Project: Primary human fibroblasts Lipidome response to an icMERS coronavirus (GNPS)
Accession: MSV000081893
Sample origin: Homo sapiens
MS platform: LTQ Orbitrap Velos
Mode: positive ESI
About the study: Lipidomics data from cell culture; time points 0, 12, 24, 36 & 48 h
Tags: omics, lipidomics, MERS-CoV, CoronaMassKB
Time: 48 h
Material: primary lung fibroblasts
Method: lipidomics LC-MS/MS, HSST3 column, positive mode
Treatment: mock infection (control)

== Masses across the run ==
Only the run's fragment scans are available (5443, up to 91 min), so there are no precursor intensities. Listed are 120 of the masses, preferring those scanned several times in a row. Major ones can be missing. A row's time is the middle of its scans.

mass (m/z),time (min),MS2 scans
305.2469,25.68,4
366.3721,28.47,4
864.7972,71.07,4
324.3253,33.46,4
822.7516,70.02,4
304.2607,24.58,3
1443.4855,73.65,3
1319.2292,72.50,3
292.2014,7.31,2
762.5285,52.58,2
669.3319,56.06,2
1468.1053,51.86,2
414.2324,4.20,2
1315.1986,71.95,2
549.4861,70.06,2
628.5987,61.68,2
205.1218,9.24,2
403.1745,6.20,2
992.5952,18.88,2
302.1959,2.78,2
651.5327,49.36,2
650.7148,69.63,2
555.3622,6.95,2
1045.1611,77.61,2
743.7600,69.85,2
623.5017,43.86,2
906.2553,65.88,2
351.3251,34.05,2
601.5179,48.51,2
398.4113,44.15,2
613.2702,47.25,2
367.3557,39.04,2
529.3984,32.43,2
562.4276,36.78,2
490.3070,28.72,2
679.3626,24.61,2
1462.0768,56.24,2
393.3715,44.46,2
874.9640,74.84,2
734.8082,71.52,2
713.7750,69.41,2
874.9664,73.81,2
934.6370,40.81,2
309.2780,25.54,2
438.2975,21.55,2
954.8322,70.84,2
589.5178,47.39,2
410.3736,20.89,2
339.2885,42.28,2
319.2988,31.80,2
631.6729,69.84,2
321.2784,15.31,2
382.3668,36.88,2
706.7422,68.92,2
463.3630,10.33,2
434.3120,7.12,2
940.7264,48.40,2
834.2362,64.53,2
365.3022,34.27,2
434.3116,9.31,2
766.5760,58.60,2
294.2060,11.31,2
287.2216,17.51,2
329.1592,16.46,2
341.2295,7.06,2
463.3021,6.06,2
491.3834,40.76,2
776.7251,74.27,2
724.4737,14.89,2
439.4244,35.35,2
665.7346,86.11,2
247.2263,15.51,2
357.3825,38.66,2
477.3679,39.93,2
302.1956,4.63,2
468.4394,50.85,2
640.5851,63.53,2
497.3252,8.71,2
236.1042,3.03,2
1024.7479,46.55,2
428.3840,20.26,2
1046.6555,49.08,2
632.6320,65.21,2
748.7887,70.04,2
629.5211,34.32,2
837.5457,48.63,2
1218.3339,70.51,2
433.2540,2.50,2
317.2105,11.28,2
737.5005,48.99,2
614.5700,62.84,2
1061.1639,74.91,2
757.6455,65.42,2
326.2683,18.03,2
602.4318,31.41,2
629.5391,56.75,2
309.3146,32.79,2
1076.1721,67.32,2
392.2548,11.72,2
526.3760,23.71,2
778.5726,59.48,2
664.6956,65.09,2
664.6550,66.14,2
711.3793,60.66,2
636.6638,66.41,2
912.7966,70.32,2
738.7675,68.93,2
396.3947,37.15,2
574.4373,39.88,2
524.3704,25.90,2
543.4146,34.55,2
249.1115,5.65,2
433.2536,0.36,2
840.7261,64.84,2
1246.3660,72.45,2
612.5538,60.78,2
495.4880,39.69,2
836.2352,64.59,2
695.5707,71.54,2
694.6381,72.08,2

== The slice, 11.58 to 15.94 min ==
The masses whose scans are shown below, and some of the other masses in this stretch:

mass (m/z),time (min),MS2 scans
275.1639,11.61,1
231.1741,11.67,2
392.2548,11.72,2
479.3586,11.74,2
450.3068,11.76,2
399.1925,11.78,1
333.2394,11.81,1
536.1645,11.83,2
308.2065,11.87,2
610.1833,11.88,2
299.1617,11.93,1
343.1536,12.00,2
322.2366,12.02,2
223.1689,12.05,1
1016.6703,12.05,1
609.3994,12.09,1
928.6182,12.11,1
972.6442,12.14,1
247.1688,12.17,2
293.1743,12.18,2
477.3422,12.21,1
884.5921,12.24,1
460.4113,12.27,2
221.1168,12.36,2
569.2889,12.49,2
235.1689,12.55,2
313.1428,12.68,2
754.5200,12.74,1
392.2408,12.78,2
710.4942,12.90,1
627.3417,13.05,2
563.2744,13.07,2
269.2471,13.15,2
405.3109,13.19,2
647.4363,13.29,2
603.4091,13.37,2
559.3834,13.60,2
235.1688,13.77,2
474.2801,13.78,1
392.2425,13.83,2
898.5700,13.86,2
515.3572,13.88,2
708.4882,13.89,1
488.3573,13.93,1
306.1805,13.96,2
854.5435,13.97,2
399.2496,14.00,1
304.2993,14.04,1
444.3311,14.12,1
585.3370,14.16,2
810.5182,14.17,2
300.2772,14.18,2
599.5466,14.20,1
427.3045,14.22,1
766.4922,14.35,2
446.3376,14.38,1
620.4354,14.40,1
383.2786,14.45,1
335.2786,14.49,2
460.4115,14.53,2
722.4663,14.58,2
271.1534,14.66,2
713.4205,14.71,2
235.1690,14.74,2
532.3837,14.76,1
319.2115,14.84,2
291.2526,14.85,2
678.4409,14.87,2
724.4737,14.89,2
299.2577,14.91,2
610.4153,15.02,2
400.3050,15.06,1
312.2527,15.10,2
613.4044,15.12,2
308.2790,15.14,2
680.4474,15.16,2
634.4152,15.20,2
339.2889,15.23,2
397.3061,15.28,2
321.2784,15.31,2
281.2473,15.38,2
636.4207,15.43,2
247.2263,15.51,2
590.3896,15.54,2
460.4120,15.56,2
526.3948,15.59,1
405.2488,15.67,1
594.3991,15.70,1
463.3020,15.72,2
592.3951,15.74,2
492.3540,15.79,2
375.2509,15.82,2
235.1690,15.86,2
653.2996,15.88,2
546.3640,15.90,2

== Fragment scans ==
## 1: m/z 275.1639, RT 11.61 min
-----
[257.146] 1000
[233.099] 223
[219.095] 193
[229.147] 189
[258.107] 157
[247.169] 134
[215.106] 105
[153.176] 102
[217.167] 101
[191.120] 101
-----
Tentative composition C17H23O3+. This scan alone may not settle the call. Some main peaks are unassigned, so the spectrum may be mixed.

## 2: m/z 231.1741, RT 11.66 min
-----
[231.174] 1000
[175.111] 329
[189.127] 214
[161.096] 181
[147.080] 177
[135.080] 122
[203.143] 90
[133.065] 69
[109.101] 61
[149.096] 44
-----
Ion formula C16H23O+; adduct and structure open. Confidence 0.99.
Fragment ions:
- 109.101 = C8H13+
- 133.065 = C9H9O+ loss of C7H14
- 135.080 = C9H11O+ loss of C7H12
- 147.080 = C10H11O+ loss of C6H12
- 149.096 = C10H13O+ loss of C6H10
- 161.096 = C11H13O+ loss of C5H10
- 175.111 = C12H15O+ loss of C4H8
- 189.127 = C13H17O+ loss of C3H6
- 203.143 = C14H19O+ loss of C2H4
- 231.174 = precursor

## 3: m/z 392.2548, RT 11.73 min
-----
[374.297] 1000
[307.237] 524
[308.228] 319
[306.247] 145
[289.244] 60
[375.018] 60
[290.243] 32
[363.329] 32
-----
Ion formula C21H34N3O4+; adduct and structure open. This scan alone may not settle the call. Some main peaks are unassigned, so the spectrum may be mixed.

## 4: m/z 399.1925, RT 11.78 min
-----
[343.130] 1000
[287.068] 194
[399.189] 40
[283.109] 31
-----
Precursor loses C4H8 to 343.130. Ranked ion formulas (unconfirmed): C20H32O6P+ 0.25. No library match.

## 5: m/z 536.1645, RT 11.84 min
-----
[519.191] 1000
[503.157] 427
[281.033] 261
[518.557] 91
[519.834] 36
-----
Likely siloxane background ion. This scan alone may not settle the call. Confidence 0.93.

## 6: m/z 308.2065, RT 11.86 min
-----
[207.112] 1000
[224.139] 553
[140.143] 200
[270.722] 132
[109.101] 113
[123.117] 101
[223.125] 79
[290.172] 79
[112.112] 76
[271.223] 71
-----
Small ions: 140.143 C9H18N+, 112.112 C7H14N+. No confident formula. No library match.

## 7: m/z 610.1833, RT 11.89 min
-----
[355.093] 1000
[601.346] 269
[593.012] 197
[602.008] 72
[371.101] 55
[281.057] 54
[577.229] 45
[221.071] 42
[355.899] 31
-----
Likely siloxane background ion. This scan alone may not settle the call. Confidence 0.93.

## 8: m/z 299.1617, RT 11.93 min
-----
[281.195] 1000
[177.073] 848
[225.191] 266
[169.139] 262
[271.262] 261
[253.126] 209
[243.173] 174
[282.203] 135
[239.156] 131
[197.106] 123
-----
Tentative composition C17H24NaO3+. Another ion of the same compound would help confirm this. Some main peaks are unassigned, so the spectrum may be mixed.

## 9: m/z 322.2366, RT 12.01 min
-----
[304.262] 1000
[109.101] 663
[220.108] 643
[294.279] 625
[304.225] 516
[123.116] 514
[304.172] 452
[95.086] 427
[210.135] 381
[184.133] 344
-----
Ion formula C19H32NO3+; adduct and structure open. Confidence 0.93.
Fragment ions:
- 95.086 = C7H11+
- 109.101 = C8H13+
- 123.116 = C9H15+
- 184.133 = C10H18NO2+
- 220.108 = C13H16O3+•
- 304.225 = C19H30NO2+ loss of H2O

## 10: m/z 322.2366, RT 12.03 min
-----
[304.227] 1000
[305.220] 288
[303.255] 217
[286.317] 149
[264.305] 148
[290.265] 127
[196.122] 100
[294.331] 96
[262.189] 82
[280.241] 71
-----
Ion formula C19H32NO3+; adduct and structure open. Confidence 0.97.
Fragment ions:
- 304.227 = C19H30NO2+ loss of H2O

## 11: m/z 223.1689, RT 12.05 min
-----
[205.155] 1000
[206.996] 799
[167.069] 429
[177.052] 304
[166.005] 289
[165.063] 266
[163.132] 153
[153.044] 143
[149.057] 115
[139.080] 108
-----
Tentative composition C14H23O2+. This scan alone may not settle the call. Some main peaks are unassigned, so the spectrum may be mixed.

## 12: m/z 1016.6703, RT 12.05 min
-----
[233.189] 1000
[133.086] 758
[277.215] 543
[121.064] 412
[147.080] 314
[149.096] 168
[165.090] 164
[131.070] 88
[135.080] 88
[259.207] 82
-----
Ion C50H98NO19+, likely [M+NH4]+ of C50H94O19; structure open. Confidence 0.72.
Fragment ions:
- 121.064 = C8H9O+
- 131.070 = C6H11O3+
- 133.086 = C6H13O3+
- 135.080 = C9H11O+
- 147.080 = C10H11O+
- 149.096 = C10H13O+
- 165.090 = C10H13O2+
- 233.189 = C16H25O+
- 259.207 = C18H27O+
- 277.215 = C18H29O2+
Ranked candidates for C50H94O19 [M+NH4]+:
- CC(C)(C)CC(C)(C)c1ccc(OCCOCCOCCOCCOCCOCCOCCOCCOCCOCCOCCOCCOCCOCCOCCOCCOCCOCCO)cc1 16%
- CCCCCCCCc1ccc(OCCOCCOCCOCCOCCOCCOCCOCCOCCOCCOCCOCCOCCOCCOCCOCCOCCOCCO)cc1 16%
- not listed 68%

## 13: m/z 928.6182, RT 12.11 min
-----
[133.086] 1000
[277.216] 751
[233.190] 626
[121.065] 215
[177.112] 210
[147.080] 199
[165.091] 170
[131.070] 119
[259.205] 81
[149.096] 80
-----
Ion C46H90NO17+, likely [M+NH4]+ of C46H86O17; structure open. Confidence 0.76.
Fragment ions:
- 121.065 = C8H9O+
- 131.070 = C6H11O3+
- 133.086 = C6H13O3+
- 147.080 = C10H11O+
- 149.096 = C10H13O+
- 165.091 = C10H13O2+
- 177.112 = C8H17O4+
- 233.190 = C16H25O+
- 259.205 = C18H27O+
- 277.216 = C18H29O2+
Ranked candidates for C46H86O17 [M+NH4]+:
- CC(C)(C)CC(C)(C)c1ccc(OCCOCCOCCOCCOCCOCCOCCOCCOCCOCCOCCOCCOCCOCCOCCOCCO)cc1 27%
- CCCCCCCCc1ccc(OCCOCCOCCOCCOCCOCCOCCOCCOCCOCCOCCOCCOCCOCCOCCOCCO)cc1 13%
- not listed 60%

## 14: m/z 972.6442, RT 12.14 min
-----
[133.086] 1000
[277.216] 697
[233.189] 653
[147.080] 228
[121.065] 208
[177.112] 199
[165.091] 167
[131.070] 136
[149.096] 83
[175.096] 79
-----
Ion C48H94NO18+, likely [M+NH4]+ of C48H90O18; structure open. Confidence 0.71.
Fragment ions:
- 121.065 = C8H9O+
- 131.070 = C6H11O3+
- 133.086 = C6H13O3+
- 147.080 = C10H11O+
- 149.096 = C10H13O+
- 165.091 = C10H13O2+
- 175.096 = C8H15O4+
- 177.112 = C8H17O4+
- 233.189 = C16H25O+
- 277.216 = C18H29O2+
Ranked candidates for C48H90O18 [M+NH4]+:
- CC(C)(C)CC(C)(C)c1ccc(OCCOCCOCCOCCOCCOCCOCCOCCOCCOCCOCCOCCOCCOCCOCCOCCOCCO)cc1 20%
- CCCCCCCCc1ccc(OCCOCCOCCOCCOCCOCCOCCOCCOCCOCCOCCOCCOCCOCCOCCOCCOCCO)cc1 18%
- not listed 62%

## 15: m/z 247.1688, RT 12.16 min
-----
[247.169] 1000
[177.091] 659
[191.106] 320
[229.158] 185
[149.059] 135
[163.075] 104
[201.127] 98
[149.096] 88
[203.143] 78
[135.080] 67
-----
Ion formula C16H23O2+; adduct and structure open. Confidence 1.00.
Fragment ions:
- 135.080 = C9H11O+
- 149.059 = C9H9O2+ loss of C7H14
- 149.096 = C10H13O+ loss of C6H10O
- 163.075 = C10H11O2+ loss of C6H12
- 177.091 = C11H13O2+ loss of C5H10
- 191.106 = C12H15O2+ loss of C4H8
- 201.127 = C14H17O+ loss of C2H6O
- 203.143 = C14H19O+ loss of C2H4O
- 229.158 = C16H21O+ loss of H2O
- 247.169 = precursor

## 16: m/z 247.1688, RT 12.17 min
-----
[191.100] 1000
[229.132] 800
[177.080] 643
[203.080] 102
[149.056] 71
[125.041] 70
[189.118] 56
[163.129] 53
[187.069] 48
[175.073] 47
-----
Ion formula C16H23O2+; adduct and structure open. This scan alone may not settle the call. Some main peaks are unassigned, so the spectrum may be mixed.

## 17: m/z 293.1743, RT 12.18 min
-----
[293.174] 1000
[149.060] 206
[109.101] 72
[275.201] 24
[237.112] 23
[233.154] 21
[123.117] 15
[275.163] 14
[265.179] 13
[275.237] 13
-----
Ion formula C17H25O4+; adduct and structure open. Confidence 1.00.
Fragment ions:
- 109.101 = C8H13+
- 123.117 = C9H15+
- 149.060 = C9H9O2+
- 233.154 = C15H21O2+ loss of C2H4O2
- 237.112 = C13H17O4+ loss of C4H8
- 265.179 = C16H25O3+ loss of CO
- 275.163 = C17H23O3+ loss of H2O
- 293.174 = precursor

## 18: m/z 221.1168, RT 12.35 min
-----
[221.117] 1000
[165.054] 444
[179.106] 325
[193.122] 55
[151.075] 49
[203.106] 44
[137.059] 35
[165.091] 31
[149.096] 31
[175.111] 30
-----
Ion formula C13H17O3+; adduct and structure open. Confidence 1.00.
Fragment ions:
- 137.059 = C8H9O2+ loss of C5H8O
- 149.096 = C10H13O+ loss of C3H4O2
- 151.075 = C9H11O2+ loss of C4H6O
- 165.054 = C9H9O3+ loss of C4H8
- 165.091 = C10H13O2+ loss of C3H4O
- 175.111 = C12H15O+ loss of CH2O2
- 179.106 = C11H15O2+ loss of C2H2O
- 193.122 = C12H17O2+ loss of CO
- 203.106 = C13H15O2+ loss of H2O
- 221.117 = precursor

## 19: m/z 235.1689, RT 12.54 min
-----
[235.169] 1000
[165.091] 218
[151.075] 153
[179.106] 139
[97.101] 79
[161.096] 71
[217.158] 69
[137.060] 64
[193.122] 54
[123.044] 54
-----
Ion C15H23O2+, likely [M+H]+ of C15H22O2; structure open. Confidence 0.94.
Fragment ions:
- 97.101 = C7H13+
- 123.044 = C7H7O2+
- 137.060 = C8H9O2+ loss of C7H14
- 151.075 = C9H11O2+ loss of C6H12
- 161.096 = C11H13O+ loss of C4H10O
- 165.091 = C10H13O2+ loss of C5H10
- 179.106 = C11H15O2+ loss of C4H8
- 193.122 = C12H17O2+ loss of C3H6
- 217.158 = C15H21O+ loss of H2O
- 235.169 = precursor

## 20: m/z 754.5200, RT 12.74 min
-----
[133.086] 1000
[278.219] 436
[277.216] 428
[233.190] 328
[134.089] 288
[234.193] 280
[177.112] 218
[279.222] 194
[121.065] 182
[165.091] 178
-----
Ion C38H74NO13+, likely [M+NH4]+ of C38H70O13; structure open. The selected precursor is its M+2 isotope peak. Confidence 0.71.

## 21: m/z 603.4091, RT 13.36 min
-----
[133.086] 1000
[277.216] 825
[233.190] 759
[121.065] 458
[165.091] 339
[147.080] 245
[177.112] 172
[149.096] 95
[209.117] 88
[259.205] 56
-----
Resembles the [M+H]+ spectrum of Nonoxynol-9 (CCCCCCCCCc1ccc(OCCOCCOCCOCCOCCOCCOCCOCCOCCO)cc1, m/z 617.4259); the precursor differs by -CH2. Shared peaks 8, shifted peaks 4. Likely C32H58O10, observed as [M+H]+. Most simply one CH2 fewer (demethylated form or lower homolog), position undetermined. The link is tentative.
Fragment ions:
- 121.065 = C8H9O+
- 133.086 = C6H13O3+
- 147.080 = C10H11O+
- 165.091 = C10H13O2+
- 177.112 = C8H17O4+
- 209.117 = C12H17O3+
- 233.190 = C16H25O+
- 277.216 = C18H29O2+

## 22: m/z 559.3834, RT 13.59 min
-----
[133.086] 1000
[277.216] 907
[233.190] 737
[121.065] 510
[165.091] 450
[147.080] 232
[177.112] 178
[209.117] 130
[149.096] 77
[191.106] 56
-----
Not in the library, but it fragments like Nonoxynol-9 (CCCCCCCCCc1ccc(OCCOCCOCCOCCOCCOCCOCCOCCOCCO)cc1) offset by -58.0419 = -C3H6O. (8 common, 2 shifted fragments) Formula C30H54O9, [M+H]+. The formula is firmer than the structure.
Fragment ions:
- 121.065 = C8H9O+
- 133.086 = C6H13O3+
- 147.080 = C10H11O+
- 165.091 = C10H13O2+
- 177.112 = C8H17O4+
- 209.117 = C12H17O3+
- 233.190 = C16H25O+
- 277.216 = C18H29O2+

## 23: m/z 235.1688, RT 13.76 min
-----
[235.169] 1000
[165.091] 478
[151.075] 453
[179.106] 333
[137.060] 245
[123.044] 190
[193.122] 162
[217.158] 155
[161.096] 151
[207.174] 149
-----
Ion formula C15H23O2+; adduct and structure open. Confidence 1.00.
Fragment ions:
- 123.044 = C7H7O2+
- 137.060 = C8H9O2+ loss of C7H14
- 151.075 = C9H11O2+ loss of C6H12
- 161.096 = C11H13O+ loss of C4H10O
- 165.091 = C10H13O2+ loss of C5H10
- 179.106 = C11H15O2+ loss of C4H8
- 193.122 = C12H17O2+ loss of C3H6
- 207.174 = C14H23O+ loss of CO
- 217.158 = C15H21O+ loss of H2O
- 235.169 = precursor

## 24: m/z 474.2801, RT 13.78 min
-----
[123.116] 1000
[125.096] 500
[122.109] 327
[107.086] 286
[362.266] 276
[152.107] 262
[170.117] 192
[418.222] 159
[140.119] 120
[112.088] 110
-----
Small ions: 123.116 C9H15+, 107.086 C8H11+. No confident formula. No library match.

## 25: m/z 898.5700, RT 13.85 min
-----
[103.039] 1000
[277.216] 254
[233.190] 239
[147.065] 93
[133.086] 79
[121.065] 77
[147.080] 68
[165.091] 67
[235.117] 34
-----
Ion C44H84NO17+, likely [M+NH4]+ of C44H80O17; structure open. Confidence 0.97.
Fragment ions:
- 103.039 = C4H7O3+
- 121.065 = C8H9O+
- 133.086 = C6H13O3+
- 147.065 = C6H11O4+
- 147.080 = C10H11O+
- 165.091 = C10H13O2+
- 233.190 = C16H25O+
- 277.216 = C18H29O2+
Ranked candidates for C44H80O17 [M+NH4]+:
- CCCCCCCCc1ccc(OCCOCCOCCOCCOCCOCCOCCOCCOCCOCCOCCOCCOCCOCCOCC(=O)O)cc1 23%
- CC(C)(C)CC(C)(C)c1ccc(OCCOCCOCCOCCOCCOCCOCCOCCOCCOCCOCCOCCOCCOCCOCC(=O)O)cc1 (in silico) 9%
- not listed 68%

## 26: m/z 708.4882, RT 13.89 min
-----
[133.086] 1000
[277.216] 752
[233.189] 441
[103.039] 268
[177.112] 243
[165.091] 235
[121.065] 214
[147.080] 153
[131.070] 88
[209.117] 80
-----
Ion C36H70NO12+, likely [M+NH4]+ of C36H66O12; structure open. Confidence 0.90.
Fragment ions:
- 103.039 = C4H7O3+
- 121.065 = C8H9O+
- 131.070 = C6H11O3+
- 133.086 = C6H13O3+
- 147.080 = C10H11O+
- 165.091 = C10H13O2+
- 177.112 = C8H17O4+
- 209.117 = C12H17O3+
- 233.189 = C16H25O+
- 277.216 = C18H29O2+
Ranked candidates for C36H66O12 [M+NH4]+:
- Octoxynol-11, CC(C)(C)CC(C)(C)c1ccc(OCCOCCOCCOCCOCCOCCOCCOCCOCCOCCOCCO)cc1 27%
- CCCCCCCCc1ccc(OCCOCCOCCOCCOCCOCCOCCOCCOCCOCCOCCO)cc1 20%
- not listed 53%

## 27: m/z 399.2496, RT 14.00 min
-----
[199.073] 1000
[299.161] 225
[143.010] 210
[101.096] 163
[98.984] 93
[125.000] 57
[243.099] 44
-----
Neutral formula C18H39O7P ([M+H]+); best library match Tri(butoxyethyl)phosphate, SMILES CCCCOCCOP(=O)(OCCOCCCC)OCCOCCCC.
Fragment ions:
- 98.984 = H4O4P+
- 101.096 = C6H13O+ (*CCOCCCC)
- 125.000 = C2H6O4P+
- 143.010 = C2H8O5P+
- 199.073 = C6H16O5P+
- 243.099 = C8H20O6P+
- 299.161 = C12H28O6P+ (*OP(=O)(OCCOCCCC)OCCOCCCC)

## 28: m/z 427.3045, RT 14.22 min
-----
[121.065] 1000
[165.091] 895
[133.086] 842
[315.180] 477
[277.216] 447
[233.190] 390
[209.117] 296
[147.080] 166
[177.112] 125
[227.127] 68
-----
Ion C24H43O6+, likely [M+H]+ of C24H42O6; structure open. Confidence 1.00.
Fragment ions:
- 121.065 = C8H9O+
- 147.080 = C10H11O+
- 165.091 = C10H13O2+
- 209.117 = C12H17O3+
- 227.127 = C12H19O4+
- 233.190 = C16H25O+
- 277.216 = C18H29O2+
- 315.180 = C16H27O6+
Ranked candidates for C24H42O6 [M+H]+:
- CC(C)(C)CC(C)(C)c1ccc(OCCOCCOCCOCCOCCO)cc1 52%
- CCCCCC(C)(C)c1ccc(OCCOCCOCCOCCOCCO)cc1 4%
- not listed 44%

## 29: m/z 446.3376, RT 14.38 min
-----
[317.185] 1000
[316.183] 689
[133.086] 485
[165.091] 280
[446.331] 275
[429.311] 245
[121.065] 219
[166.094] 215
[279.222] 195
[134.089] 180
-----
Precursor loses NH3 to 429.311. Small ions: 121.065 C8H9O+. No confident formula. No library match.

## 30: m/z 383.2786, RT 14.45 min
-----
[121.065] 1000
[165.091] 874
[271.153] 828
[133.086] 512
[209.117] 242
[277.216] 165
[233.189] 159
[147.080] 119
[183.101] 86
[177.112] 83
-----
Ion C22H39O5+, likely [M+H]+ of C22H38O5; structure open. Confidence 1.00.
Fragment ions:
- 121.065 = C8H9O+
- 147.080 = C10H11O+
- 165.091 = C10H13O2+
- 183.101 = C10H15O3+
- 209.117 = C12H17O3+
- 233.189 = C16H25O+
- 271.153 = C14H23O5+
- 277.216 = C18H29O2+
Ranked candidates for C22H38O5 [M+H]+:
- Triton X-45(n=4), CC(C)(C)CC(C)(C)c1ccc(OCCOCCOCCOCCO)cc1 56%
- not listed 44%

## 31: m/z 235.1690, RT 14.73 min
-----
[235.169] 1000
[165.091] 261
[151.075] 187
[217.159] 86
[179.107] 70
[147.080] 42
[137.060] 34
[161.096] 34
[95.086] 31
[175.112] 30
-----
Ion C15H23O2+, likely [M+H]+ of C15H22O2; structure open. Confidence 0.98.
Fragment ions:
- 95.086 = C7H11+
- 137.060 = C8H9O2+ loss of C7H14
- 147.080 = C10H11O+ loss of C5H12O
- 151.075 = C9H11O2+ loss of C6H12
- 161.096 = C11H13O+ loss of C4H10O
- 165.091 = C10H13O2+ loss of C5H10
- 175.112 = C12H15O+ loss of C3H8O
- 179.107 = C11H15O2+ loss of C4H8
- 217.159 = C15H21O+ loss of H2O
- 235.169 = precursor

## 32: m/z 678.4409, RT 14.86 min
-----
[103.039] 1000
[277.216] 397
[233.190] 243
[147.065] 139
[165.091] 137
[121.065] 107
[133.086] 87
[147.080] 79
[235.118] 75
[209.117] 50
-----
Ion C34H64NO12+, likely [M+NH4]+ of C34H60O12; structure open. Confidence 0.99.
Fragment ions:
- 103.039 = C4H7O3+
- 121.065 = C8H9O+
- 133.086 = C6H13O3+
- 147.065 = C6H11O4+
- 147.080 = C10H11O+
- 165.091 = C10H13O2+
- 209.117 = C12H17O3+
- 233.190 = C16H25O+
- 235.118 = C10H19O6+
- 277.216 = C18H29O2+
Ranked candidates for C34H60O12 [M+NH4]+:
- CC(C)(C)CC(C)(C)c1ccc(OCCOCCOCCOCCOCCOCCOCCOCCOCCOCC(=O)O)cc1 (in silico) 14%
- CCCCCCCCc1ccc(OCCOCCOCCOCCOCCOCCOCCOCCOCCOCC(=O)O)cc1 14%
- not listed 72%

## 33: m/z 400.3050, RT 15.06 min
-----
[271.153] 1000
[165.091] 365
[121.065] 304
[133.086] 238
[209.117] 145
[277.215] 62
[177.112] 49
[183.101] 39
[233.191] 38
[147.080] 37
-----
Ion C22H42NO5+, likely [M+NH4]+ of C22H38O5; structure open. Confidence 1.00.
Fragment ions:
- 121.065 = C8H9O+
- 165.091 = C10H13O2+
- 209.117 = C12H17O3+
- 271.153 = C14H23O5+
Ranked candidates for C22H38O5 [M+NH4]+:
- Triton X-45(n=4), CC(C)(C)CC(C)(C)c1ccc(OCCOCCOCCOCCO)cc1 53%
- CCCCCC(C)(C)c1ccc(OCCOCCOCCOCCO)cc1 4%
- not listed 43%

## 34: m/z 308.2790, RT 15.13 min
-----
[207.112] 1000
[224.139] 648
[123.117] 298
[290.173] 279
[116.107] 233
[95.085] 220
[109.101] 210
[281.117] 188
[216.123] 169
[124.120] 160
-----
Small ions: 95.085 C7H11+. No confident formula. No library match.

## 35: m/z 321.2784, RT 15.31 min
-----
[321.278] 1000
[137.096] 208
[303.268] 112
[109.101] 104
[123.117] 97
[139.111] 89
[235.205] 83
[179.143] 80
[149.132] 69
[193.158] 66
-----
Ion C21H37O2+, likely [M+H]+ of C21H36O2; structure open. Confidence 0.76.
Fragment ions:
- 109.101 = C8H13+
- 123.117 = C9H15+
- 137.096 = C9H13O+
- 139.111 = C9H15O+
- 149.132 = C11H17+
- 179.143 = C12H19O+
- 193.158 = C13H21O+
- 235.205 = C16H27O+ loss of C5H10O
- 303.268 = C21H35O+ loss of H2O
- 321.278 = precursor

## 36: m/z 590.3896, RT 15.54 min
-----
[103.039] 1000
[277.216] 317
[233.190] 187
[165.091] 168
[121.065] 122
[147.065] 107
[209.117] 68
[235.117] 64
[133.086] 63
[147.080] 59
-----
Ion C30H56NO10+, likely [M+NH4]+ of C30H52O10; structure open. Confidence 0.98.
Fragment ions:
- 103.039 = C4H7O3+
- 121.065 = C8H9O+
- 133.086 = C6H13O3+
- 147.065 = C6H11O4+
- 147.080 = C10H11O+
- 165.091 = C10H13O2+
- 209.117 = C12H17O3+
- 233.190 = C16H25O+
- 235.117 = C10H19O6+
- 277.216 = C18H29O2+
Ranked candidates for C30H52O10 [M+NH4]+:
- CC(C)(C)CC(C)(C)c1ccc(OCCOCCOCCOCCOCCOCCOCCOCC(=O)O)cc1 (in silico) 20%
- CCCCCCCCc1ccc(OCCOCCOCCOCCOCCOCCOCCOCC(=O)O)cc1 8%
- not listed 72%

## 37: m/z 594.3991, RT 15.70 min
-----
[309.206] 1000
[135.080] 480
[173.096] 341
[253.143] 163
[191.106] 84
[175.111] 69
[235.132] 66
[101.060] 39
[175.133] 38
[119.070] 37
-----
Ion C33H56NO8+, likely [M+NH4]+ of C33H52O8; structure open. Confidence 0.99.
Fragment ions:
- 135.080 = C9H11O+
- 173.096 = C12H13O+
- 175.111 = C12H15O+
- 191.106 = C12H15O2+
- 235.132 = C14H19O3+
- 253.143 = C14H21O4+
- 309.206 = C18H29O4+
Ranked candidates for C33H52O8 [M+NH4]+:
- CCCCOCCOCC(O)COc1ccc(C(C)(C)c2ccc(OCC(O)COCCOCCCC)cc2)cc1 (in silico) 21%
- not listed 79%

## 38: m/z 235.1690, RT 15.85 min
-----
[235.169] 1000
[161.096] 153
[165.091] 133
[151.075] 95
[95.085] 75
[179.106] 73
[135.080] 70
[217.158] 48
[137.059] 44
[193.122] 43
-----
Ion C15H23O2+, likely [M+H]+ of C15H22O2; structure open. Confidence 0.93.
Fragment ions:
- 95.085 = C7H11+
- 135.080 = C9H11O+
- 137.059 = C8H9O2+ loss of C7H14
- 151.075 = C9H11O2+ loss of C6H12
- 161.096 = C11H13O+ loss of C4H10O
- 165.091 = C10H13O2+ loss of C5H10
- 179.106 = C11H15O2+ loss of C4H8
- 193.122 = C12H17O2+ loss of C3H6
- 217.158 = C15H21O+ loss of H2O
- 235.169 = precursor

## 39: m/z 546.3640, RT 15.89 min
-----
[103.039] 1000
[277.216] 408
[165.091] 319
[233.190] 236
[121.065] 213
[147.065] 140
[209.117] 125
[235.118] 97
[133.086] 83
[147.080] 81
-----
Ion C28H52NO9+, likely [M+NH4]+ of C28H48O9; structure open. Confidence 0.99.
Fragment ions:
- 103.039 = C4H7O3+
- 121.065 = C8H9O+
- 133.086 = C6H13O3+
- 147.065 = C6H11O4+
- 147.080 = C10H11O+
- 165.091 = C10H13O2+
- 209.117 = C12H17O3+
- 233.190 = C16H25O+
- 235.118 = C10H19O6+
- 277.216 = C18H29O2+
Ranked candidates for C28H48O9 [M+NH4]+:
- CC(C)(C)CC(C)(C)c1ccc(OCCOCCOCCOCCOCCOCCOCC(=O)O)cc1 (in silico) 21%
- not listed 79%

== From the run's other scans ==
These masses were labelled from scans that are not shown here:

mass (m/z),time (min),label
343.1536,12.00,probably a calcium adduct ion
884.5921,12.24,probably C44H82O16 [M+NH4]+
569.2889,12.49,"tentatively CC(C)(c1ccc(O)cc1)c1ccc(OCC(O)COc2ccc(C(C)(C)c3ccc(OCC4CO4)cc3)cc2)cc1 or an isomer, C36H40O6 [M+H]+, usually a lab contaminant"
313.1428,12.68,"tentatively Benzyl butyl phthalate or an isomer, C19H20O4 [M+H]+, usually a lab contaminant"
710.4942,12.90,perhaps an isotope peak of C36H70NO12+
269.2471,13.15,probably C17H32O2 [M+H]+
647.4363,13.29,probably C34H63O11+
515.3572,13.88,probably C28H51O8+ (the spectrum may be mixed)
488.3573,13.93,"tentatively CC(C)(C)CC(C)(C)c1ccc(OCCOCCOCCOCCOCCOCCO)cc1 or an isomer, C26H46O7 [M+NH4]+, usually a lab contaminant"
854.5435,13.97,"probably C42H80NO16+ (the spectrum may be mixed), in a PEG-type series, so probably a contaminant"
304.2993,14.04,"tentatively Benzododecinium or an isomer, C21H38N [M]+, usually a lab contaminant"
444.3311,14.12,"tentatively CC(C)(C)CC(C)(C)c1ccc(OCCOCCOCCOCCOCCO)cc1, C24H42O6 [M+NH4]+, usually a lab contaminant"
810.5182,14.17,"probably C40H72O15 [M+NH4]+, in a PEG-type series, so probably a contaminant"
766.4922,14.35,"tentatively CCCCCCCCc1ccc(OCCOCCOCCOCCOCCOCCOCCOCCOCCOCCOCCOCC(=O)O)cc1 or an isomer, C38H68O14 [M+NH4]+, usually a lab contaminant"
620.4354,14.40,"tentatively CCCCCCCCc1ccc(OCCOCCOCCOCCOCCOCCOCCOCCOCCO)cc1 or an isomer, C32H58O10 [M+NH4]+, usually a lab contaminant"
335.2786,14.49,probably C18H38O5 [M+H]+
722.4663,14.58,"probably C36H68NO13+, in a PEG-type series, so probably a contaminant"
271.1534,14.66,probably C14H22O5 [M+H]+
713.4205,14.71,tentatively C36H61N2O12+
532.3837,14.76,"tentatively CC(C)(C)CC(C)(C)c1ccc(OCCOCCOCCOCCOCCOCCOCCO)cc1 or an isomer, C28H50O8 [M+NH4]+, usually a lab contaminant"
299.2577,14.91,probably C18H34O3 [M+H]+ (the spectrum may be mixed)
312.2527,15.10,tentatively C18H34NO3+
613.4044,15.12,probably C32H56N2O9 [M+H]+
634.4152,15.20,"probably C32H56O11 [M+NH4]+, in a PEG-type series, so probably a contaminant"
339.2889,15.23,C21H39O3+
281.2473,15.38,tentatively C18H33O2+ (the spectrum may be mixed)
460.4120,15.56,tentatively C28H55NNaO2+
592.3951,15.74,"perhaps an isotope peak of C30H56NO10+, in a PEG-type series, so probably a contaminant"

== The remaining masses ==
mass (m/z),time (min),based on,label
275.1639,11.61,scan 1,tentatively C17H23O3+ (the spectrum may be mixed)
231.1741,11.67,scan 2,C16H23O+
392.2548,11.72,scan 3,probably C21H34N3O4+ (the spectrum may be mixed)
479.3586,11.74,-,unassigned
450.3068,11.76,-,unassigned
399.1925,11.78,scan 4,unassigned
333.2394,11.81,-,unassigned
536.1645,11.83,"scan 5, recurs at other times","probably a siloxane background ion (perhaps background, or a peak's tail)"
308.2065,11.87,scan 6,unassigned
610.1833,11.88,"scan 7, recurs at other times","probably a siloxane background ion (perhaps background, or a peak's tail)"
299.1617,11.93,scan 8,tentatively C17H24NaO3+ (the spectrum may be mixed)
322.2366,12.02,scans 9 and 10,C19H32NO3+
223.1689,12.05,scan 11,tentatively C14H23O2+ (the spectrum may be mixed)
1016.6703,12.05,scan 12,probably C50H94O19 [M+NH4]+
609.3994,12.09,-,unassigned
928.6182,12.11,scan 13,probably C46H86O17 [M+NH4]+
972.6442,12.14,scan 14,probably C48H90O18 [M+NH4]+
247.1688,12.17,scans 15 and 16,C16H23O2+
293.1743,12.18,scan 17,C17H25O4+
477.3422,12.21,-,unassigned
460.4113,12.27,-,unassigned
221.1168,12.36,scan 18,C13H17O3+
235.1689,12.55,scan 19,probably C15H22O2 [M+H]+
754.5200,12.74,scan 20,perhaps an isotope peak of C38H74NO13+
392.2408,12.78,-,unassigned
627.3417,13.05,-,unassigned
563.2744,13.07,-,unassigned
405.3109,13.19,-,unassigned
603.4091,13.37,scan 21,probably C32H58O10 [M+H]+
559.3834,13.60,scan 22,probably C30H54O9 [M+H]+
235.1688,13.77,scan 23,C15H23O2+
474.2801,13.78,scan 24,unassigned
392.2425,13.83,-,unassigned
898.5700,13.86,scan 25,"probably C44H80O17 [M+NH4]+, in a PEG-type series, so probably a contaminant"
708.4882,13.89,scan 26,probably C36H66O12 [M+NH4]+
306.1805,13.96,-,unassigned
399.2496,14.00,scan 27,"putatively Tri(butoxyethyl)phosphate, C18H39O7P [M+H]+, usually a lab contaminant"
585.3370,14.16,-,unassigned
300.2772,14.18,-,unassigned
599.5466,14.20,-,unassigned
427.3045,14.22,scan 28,probably C24H42O6 [M+H]+
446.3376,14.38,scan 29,unassigned
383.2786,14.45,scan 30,probably C22H38O5 [M+H]+
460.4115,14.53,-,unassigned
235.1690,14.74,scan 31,probably C15H22O2 [M+H]+
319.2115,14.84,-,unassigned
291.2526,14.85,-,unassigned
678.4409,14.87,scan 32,"probably C34H60O12 [M+NH4]+, in a PEG-type series, so probably a contaminant"
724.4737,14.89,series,"likely an ethoxylated polymer, one of a series with steps of C2H4O"
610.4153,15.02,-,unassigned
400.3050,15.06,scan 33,probably C22H38O5 [M+NH4]+
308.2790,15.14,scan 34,unassigned
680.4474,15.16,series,"likely an ethoxylated polymer, one of a series with steps of C2H4O"
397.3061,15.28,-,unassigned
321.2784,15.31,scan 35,probably C21H36O2 [M+H]+
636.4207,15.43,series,"likely an ethoxylated polymer, one of a series with steps of C2H4O"
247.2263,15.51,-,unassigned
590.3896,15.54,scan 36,"probably C30H52O10 [M+NH4]+, in a PEG-type series, so probably a contaminant"
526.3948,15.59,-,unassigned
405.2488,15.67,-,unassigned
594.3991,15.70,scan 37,probably C33H52O8 [M+NH4]+
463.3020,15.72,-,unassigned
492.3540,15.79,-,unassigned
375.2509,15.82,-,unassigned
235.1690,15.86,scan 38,probably C15H22O2 [M+H]+
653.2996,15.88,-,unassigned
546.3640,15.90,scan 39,"probably C28H48O9 [M+NH4]+, in a PEG-type series, so probably a contaminant"